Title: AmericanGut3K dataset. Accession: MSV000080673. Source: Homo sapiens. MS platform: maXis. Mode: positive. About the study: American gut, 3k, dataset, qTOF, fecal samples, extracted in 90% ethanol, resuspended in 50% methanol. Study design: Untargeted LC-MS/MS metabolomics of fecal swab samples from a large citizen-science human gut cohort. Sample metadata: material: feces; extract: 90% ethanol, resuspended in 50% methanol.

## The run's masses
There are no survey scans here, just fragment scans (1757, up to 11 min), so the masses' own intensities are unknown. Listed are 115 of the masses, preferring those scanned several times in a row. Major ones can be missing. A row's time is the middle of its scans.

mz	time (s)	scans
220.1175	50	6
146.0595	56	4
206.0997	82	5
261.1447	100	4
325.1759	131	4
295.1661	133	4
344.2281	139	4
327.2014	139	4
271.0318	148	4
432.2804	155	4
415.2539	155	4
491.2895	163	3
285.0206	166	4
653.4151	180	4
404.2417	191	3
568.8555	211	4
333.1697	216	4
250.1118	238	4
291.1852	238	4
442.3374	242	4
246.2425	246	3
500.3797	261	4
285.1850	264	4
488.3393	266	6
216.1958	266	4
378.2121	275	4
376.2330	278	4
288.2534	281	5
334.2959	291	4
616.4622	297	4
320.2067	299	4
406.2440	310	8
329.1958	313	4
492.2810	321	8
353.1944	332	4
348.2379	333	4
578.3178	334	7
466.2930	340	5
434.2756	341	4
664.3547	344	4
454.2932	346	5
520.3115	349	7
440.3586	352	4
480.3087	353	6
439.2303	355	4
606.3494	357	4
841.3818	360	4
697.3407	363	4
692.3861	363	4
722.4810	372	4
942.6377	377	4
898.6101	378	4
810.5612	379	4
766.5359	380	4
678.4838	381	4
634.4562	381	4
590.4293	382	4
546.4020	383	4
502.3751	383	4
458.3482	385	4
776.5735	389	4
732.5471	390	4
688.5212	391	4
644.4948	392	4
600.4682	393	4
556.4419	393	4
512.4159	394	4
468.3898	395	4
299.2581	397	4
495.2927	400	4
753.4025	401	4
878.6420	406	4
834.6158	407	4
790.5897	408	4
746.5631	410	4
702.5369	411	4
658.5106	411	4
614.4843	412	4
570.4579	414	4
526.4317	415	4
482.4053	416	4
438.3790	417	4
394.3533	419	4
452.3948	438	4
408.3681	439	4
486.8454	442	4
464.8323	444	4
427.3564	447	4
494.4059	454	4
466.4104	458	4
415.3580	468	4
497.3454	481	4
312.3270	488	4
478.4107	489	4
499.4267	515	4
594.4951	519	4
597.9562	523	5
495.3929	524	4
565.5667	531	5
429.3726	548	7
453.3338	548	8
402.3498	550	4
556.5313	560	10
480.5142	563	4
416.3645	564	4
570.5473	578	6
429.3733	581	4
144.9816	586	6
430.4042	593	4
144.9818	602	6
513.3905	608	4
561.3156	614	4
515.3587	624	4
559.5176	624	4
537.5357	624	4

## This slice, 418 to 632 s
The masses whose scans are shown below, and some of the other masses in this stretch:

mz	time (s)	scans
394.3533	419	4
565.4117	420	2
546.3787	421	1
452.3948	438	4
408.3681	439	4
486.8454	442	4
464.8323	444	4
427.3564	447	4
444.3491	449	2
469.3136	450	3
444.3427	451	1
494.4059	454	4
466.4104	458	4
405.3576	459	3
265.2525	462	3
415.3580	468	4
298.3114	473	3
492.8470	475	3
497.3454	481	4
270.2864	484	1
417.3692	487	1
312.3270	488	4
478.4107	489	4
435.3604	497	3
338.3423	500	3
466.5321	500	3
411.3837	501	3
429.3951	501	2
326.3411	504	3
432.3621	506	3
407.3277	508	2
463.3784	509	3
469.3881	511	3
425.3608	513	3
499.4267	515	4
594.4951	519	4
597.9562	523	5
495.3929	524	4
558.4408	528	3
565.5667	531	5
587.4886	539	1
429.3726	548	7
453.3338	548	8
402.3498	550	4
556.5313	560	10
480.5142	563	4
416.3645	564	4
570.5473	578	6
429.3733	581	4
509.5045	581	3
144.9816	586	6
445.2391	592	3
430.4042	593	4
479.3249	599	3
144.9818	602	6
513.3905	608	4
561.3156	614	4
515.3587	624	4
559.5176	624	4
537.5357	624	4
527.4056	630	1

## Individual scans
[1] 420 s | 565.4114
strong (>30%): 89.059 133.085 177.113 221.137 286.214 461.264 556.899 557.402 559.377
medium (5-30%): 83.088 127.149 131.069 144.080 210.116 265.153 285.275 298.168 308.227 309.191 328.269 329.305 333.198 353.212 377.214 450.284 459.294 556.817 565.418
Fragments with one fitting formula: 144.080 C10H10N+, 127.149 C9H19+, 89.059 C4H9O2+. Often a marker: 89.059 (polyethylene glycol unit); isomers are possible.

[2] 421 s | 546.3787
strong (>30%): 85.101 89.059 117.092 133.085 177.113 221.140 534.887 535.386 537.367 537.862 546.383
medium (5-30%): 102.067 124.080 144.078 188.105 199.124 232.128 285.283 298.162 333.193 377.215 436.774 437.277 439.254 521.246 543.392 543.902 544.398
Fragments with one fitting formula: 117.092 C6H13O2+, 89.059 C4H9O2+, 85.101 C6H13+. Often a marker: 89.059 (polyethylene glycol unit); isomers are possible.

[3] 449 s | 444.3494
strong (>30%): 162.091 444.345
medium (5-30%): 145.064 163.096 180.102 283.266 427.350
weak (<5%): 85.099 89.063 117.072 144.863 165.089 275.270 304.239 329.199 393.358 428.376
Tentative composition C28H46NO3+. This scan alone may not settle the call.
Peak formulas, by exact mass:
  444.345 = C28H46NO3+ precursor
  180.102 = C10H14NO2+
  162.091 = C10H12NO+
  145.064 = C10H9O+

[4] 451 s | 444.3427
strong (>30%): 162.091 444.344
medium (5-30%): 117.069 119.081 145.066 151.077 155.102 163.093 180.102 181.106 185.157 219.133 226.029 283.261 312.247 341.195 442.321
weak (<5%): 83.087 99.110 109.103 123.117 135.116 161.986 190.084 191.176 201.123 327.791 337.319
Fragments with one fitting formula: 119.081 C4H11N2O2+, 117.069 C9H9+. Candidate ion formulas, none certain: C23H46N3O5+ 0.08.

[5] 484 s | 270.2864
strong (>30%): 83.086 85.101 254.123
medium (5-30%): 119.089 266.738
No annotation.

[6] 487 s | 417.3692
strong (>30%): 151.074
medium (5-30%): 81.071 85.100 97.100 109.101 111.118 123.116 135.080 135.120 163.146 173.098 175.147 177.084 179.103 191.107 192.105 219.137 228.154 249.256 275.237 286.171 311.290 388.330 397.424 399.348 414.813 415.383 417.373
Fragments with one fitting formula: 111.118 C8H15+, 109.101 C8H13+, 97.100 C7H13+, 85.100 C6H13+, 81.071 C6H9+.

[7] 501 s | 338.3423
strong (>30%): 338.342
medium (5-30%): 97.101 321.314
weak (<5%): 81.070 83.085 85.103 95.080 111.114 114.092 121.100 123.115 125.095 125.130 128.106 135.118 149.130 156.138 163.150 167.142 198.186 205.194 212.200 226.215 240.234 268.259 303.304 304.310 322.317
Probably FA 22:1 amide, C22H43NO, as [M+H]+. This scan alone may not settle the call.
Peak formulas, by exact mass:
  338.342 = C22H44NO+ precursor
  321.314 = C22H41O+
  303.304 = C22H39+
  226.215 = C14H28NO+
  212.200 = C13H26NO+
  167.142 = C11H19O+
  156.138 = C9H18NO+
  128.106 = C7H14NO+
  125.095 = C8H13O+
  121.100 = C9H13+
  97.101 = C7H13+
  83.085 = C6H11+
  81.070 = C6H9+

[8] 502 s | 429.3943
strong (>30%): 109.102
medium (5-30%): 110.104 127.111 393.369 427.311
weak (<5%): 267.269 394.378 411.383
Composition C26H53O4+; not identified further. This scan alone may not settle the call.
Peak formulas, by exact mass:
  411.383 = C26H51O3+
  267.269 = C18H35O+
  127.111 = C8H15O+
  109.102 = C8H13+

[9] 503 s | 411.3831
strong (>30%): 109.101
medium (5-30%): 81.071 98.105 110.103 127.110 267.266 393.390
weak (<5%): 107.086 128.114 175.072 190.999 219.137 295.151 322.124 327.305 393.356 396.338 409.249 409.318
Composition C26H51O3+; not identified further. This scan alone may not settle the call.
Structure candidates for C26H50O3 [M+H]+, most likely first:
  0.13 4-(oxolan-2-yl)butan-2-yl octadecanoate, CCCCCCCCCCCCCCCCCC(=O)OC(C)CCC1CCCO1
  0.04 6-(oxiran-2-yl)hexyl octadecanoate, CCCCCCCCCCCCCCCCCC(=O)OCCCCCCC1CO1
  0.83 something else
Peak formulas, by exact mass:
  327.305 = C24H39+
  109.101 = C8H13+

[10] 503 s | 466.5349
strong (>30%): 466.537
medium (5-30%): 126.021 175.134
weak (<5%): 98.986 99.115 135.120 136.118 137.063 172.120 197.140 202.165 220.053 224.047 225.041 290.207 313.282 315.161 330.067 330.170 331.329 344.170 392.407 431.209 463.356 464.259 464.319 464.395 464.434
Tentative composition C32H68N+.

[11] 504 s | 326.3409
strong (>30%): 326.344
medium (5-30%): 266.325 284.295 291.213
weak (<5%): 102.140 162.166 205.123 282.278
Neutral losses: C3H6 to 284.295. Candidate ion formulas, none certain: C21H44NO+ 0.34.

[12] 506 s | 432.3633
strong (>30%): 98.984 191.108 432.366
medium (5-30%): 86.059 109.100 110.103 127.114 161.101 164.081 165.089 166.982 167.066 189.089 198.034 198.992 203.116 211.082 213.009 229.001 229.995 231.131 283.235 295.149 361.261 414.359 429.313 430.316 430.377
Fragments with one fitting formula: 86.059 C4H8NO+.

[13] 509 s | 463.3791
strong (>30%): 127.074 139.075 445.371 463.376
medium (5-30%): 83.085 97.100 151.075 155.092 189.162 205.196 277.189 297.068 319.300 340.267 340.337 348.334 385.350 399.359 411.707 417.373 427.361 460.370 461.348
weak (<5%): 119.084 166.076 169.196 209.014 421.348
Tentative composition C29H51O4+.

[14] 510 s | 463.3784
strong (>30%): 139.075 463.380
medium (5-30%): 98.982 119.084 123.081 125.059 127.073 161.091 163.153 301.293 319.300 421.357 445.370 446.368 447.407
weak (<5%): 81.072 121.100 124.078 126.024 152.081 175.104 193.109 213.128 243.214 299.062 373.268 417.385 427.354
Tentative composition C29H51O4+.
Peak formulas, by exact mass:
  463.380 = C29H51O4+ precursor
  445.370 = C29H49O3+
  427.354 = C29H47O2+
  319.300 = C22H39O+
  213.128 = C15H17O+
  139.075 = C8H11O2+
  125.059 = C7H9O2+
  121.100 = C9H13+
  119.084 = C9H11+

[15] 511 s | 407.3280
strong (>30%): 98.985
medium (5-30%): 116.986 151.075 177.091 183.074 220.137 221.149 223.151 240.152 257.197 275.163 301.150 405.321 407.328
Tentative composition C22H48O4P+. Class: Organic phosphoric acids and derivatives.
Structure candidates for C22H47O4P [M+H]+, most likely first:
  0.17 hexyl bis(6-methylheptyl) phosphate, CCCCCCOP(=O)(OCCCCCC(C)C)OCCCCCC(C)C
  0.07 bis(2-ethylhexyl) hexyl phosphate, CCCCCCOP(=O)(OCC(CC)CCCC)OCC(CC)CCCC
  0.06 decyl dihexan-2-yl phosphate, CCCCCCCCCCOP(=O)(OC(C)CCCC)OC(C)CCCC
  0.06 decan-2-yl dihexyl phosphate, CCCCCCCCC(C)OP(=O)(OCCCCCC)OCCCCCC
  0.06 docosyl dihydrogen phosphate, CCCCCCCCCCCCCCCCCCCCCCOP(=O)(O)O
  0.58 something else
Peak formulas, by exact mass:
  98.985 = H4O4P+

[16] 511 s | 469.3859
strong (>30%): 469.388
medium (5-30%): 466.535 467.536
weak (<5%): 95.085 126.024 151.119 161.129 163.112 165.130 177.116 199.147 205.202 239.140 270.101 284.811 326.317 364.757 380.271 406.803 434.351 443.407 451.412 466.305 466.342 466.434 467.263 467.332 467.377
Fragments with one fitting formula: 163.112 C11H15O+, 95.085 C7H11+.

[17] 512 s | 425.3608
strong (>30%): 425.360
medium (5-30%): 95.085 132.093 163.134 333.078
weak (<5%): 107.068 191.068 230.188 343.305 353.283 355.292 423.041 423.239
Tentative composition C26H49O4+. This scan alone may not settle the call.

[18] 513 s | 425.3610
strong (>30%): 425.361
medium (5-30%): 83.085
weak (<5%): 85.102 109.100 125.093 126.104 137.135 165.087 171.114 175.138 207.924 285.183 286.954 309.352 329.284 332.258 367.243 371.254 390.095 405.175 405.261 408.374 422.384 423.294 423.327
Tentative composition C26H49O4+. This scan alone may not settle the call.

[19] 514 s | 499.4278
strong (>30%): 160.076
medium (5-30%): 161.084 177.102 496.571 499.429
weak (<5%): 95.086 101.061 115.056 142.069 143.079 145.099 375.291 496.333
Tentatively N-behenoyl-5-hydroxytryptamide, CCCCCCCCCCCCCCCCCCCCCC(=O)NCCc1c[nH]c2ccc(O)cc12 or a related isomer (C32H54N2O2, [M+H]+). Class: Indoles and derivatives. This scan alone may not settle the call.
Structure candidates for C32H54N2O2 [M+H]+, most likely first:
  0.49 N-behenoyl-5-hydroxytryptamide, CCCCCCCCCCCCCCCCCCCCCC(=O)NCCc1c[nH]c2ccc(O)cc12
  0.51 something else
Peak formulas, by exact mass:
  499.429 = C32H55N2O2+ precursor
  160.076 = C10H10NO+

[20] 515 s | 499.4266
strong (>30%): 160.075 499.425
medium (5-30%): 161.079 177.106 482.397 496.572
Tentatively N-behenoyl-5-hydroxytryptamide, CCCCCCCCCCCCCCCCCCCCCC(=O)NCCc1c[nH]c2ccc(O)cc12 or a related isomer (C32H54N2O2, [M+H]+). Class: Indoles and derivatives. This scan alone may not settle the call.
Structure candidates for C32H54N2O2 [M+H]+, most likely first:
  0.46 N-behenoyl-5-hydroxytryptamide, CCCCCCCCCCCCCCCCCCCCCC(=O)NCCc1c[nH]c2ccc(O)cc12
  0.54 something else
Peak formulas, by exact mass:
  499.425 = C32H55N2O2+ precursor
  482.397 = C32H52NO2+
  160.075 = C10H10NO+

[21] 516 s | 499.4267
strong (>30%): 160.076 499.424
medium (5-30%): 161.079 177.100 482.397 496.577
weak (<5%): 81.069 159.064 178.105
Tentatively N-behenoyl-5-hydroxytryptamide, CCCCCCCCCCCCCCCCCCCCCC(=O)NCCc1c[nH]c2ccc(O)cc12 or a related isomer (C32H54N2O2, [M+H]+). Class: Indoles and derivatives. This scan alone may not settle the call.
Structure candidates for C32H54N2O2 [M+H]+, most likely first:
  0.46 N-behenoyl-5-hydroxytryptamide, CCCCCCCCCCCCCCCCCCCCCC(=O)NCCc1c[nH]c2ccc(O)cc12
  0.03 CCCCCCCCCCCCCCCCCCCCCC(=O)NCCc1c[nH]c2cc(O)ccc12 (in silico)
  0.51 something else
Peak formulas, by exact mass:
  499.424 = C32H55N2O2+ precursor
  482.397 = C32H52NO2+
  160.076 = C10H10NO+

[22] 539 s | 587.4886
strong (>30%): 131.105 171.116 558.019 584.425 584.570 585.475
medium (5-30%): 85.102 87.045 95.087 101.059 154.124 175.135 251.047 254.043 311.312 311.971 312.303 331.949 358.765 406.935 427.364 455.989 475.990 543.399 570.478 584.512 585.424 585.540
Fragments with one fitting formula: 171.116 C13H15+, 85.102 C6H13+.

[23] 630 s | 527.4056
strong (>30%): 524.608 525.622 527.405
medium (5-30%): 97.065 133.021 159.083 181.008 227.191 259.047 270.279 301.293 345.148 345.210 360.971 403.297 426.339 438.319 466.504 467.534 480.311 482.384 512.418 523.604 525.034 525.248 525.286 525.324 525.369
Neutral losses: CH3NO to 482.384. Fragments with one fitting formula: 97.065 C6H9O+.

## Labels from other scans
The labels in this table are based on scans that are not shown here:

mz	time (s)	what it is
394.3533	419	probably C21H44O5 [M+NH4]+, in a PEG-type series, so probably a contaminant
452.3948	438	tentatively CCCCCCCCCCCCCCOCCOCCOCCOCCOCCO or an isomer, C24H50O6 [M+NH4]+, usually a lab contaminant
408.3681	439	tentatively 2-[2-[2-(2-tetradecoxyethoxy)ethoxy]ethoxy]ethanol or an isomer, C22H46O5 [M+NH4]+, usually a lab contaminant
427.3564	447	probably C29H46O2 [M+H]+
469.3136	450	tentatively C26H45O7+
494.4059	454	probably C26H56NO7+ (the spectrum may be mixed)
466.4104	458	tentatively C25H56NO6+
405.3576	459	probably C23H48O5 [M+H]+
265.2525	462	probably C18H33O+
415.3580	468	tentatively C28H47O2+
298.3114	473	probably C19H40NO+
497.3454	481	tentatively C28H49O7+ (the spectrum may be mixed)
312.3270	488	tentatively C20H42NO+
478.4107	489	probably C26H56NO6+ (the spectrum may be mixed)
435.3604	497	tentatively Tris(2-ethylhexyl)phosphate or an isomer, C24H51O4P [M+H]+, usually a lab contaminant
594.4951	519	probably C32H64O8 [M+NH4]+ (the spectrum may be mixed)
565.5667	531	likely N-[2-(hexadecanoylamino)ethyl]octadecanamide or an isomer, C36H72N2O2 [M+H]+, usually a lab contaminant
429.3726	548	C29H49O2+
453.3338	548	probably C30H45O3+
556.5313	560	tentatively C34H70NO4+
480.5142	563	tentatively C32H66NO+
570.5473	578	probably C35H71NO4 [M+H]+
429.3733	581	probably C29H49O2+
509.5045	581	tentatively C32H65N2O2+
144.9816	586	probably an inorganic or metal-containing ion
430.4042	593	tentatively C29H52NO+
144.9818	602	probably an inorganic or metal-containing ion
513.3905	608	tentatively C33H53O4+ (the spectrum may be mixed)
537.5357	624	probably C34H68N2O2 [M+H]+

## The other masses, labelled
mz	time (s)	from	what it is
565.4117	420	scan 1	no label
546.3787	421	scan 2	no label
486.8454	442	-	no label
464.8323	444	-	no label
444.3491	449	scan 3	tentatively C28H46NO3+
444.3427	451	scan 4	no label
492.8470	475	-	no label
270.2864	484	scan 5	no label
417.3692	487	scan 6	no label
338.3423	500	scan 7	likely FA 22:1 amide, C22H43NO [M+H]+, usually a lab contaminant
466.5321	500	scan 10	tentatively C32H68N+
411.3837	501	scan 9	probably C26H51O3+
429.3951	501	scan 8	probably C26H53O4+
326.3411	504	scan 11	no label
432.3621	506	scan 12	no label
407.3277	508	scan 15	tentatively C22H48O4P+
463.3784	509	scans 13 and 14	tentatively C29H51O4+
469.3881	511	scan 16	no label
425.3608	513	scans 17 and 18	tentatively C26H49O4+
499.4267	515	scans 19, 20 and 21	tentatively N-behenoyl-5-hydroxytryptamide or an isomer, C32H54N2O2 [M+H]+
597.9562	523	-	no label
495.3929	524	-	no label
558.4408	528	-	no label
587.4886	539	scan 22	no label
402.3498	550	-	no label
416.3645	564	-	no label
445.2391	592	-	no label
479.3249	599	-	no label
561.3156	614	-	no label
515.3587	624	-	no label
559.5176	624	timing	probably [M+Na]+ of the molecule that gives 537.5357 (C34H68N2O2)
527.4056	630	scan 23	no label

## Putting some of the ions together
- At 624 s, 2 masses probably come from one molecule, C34H68N2O2: 537.5357 [M+H]+ and 559.5176 [M+Na]+.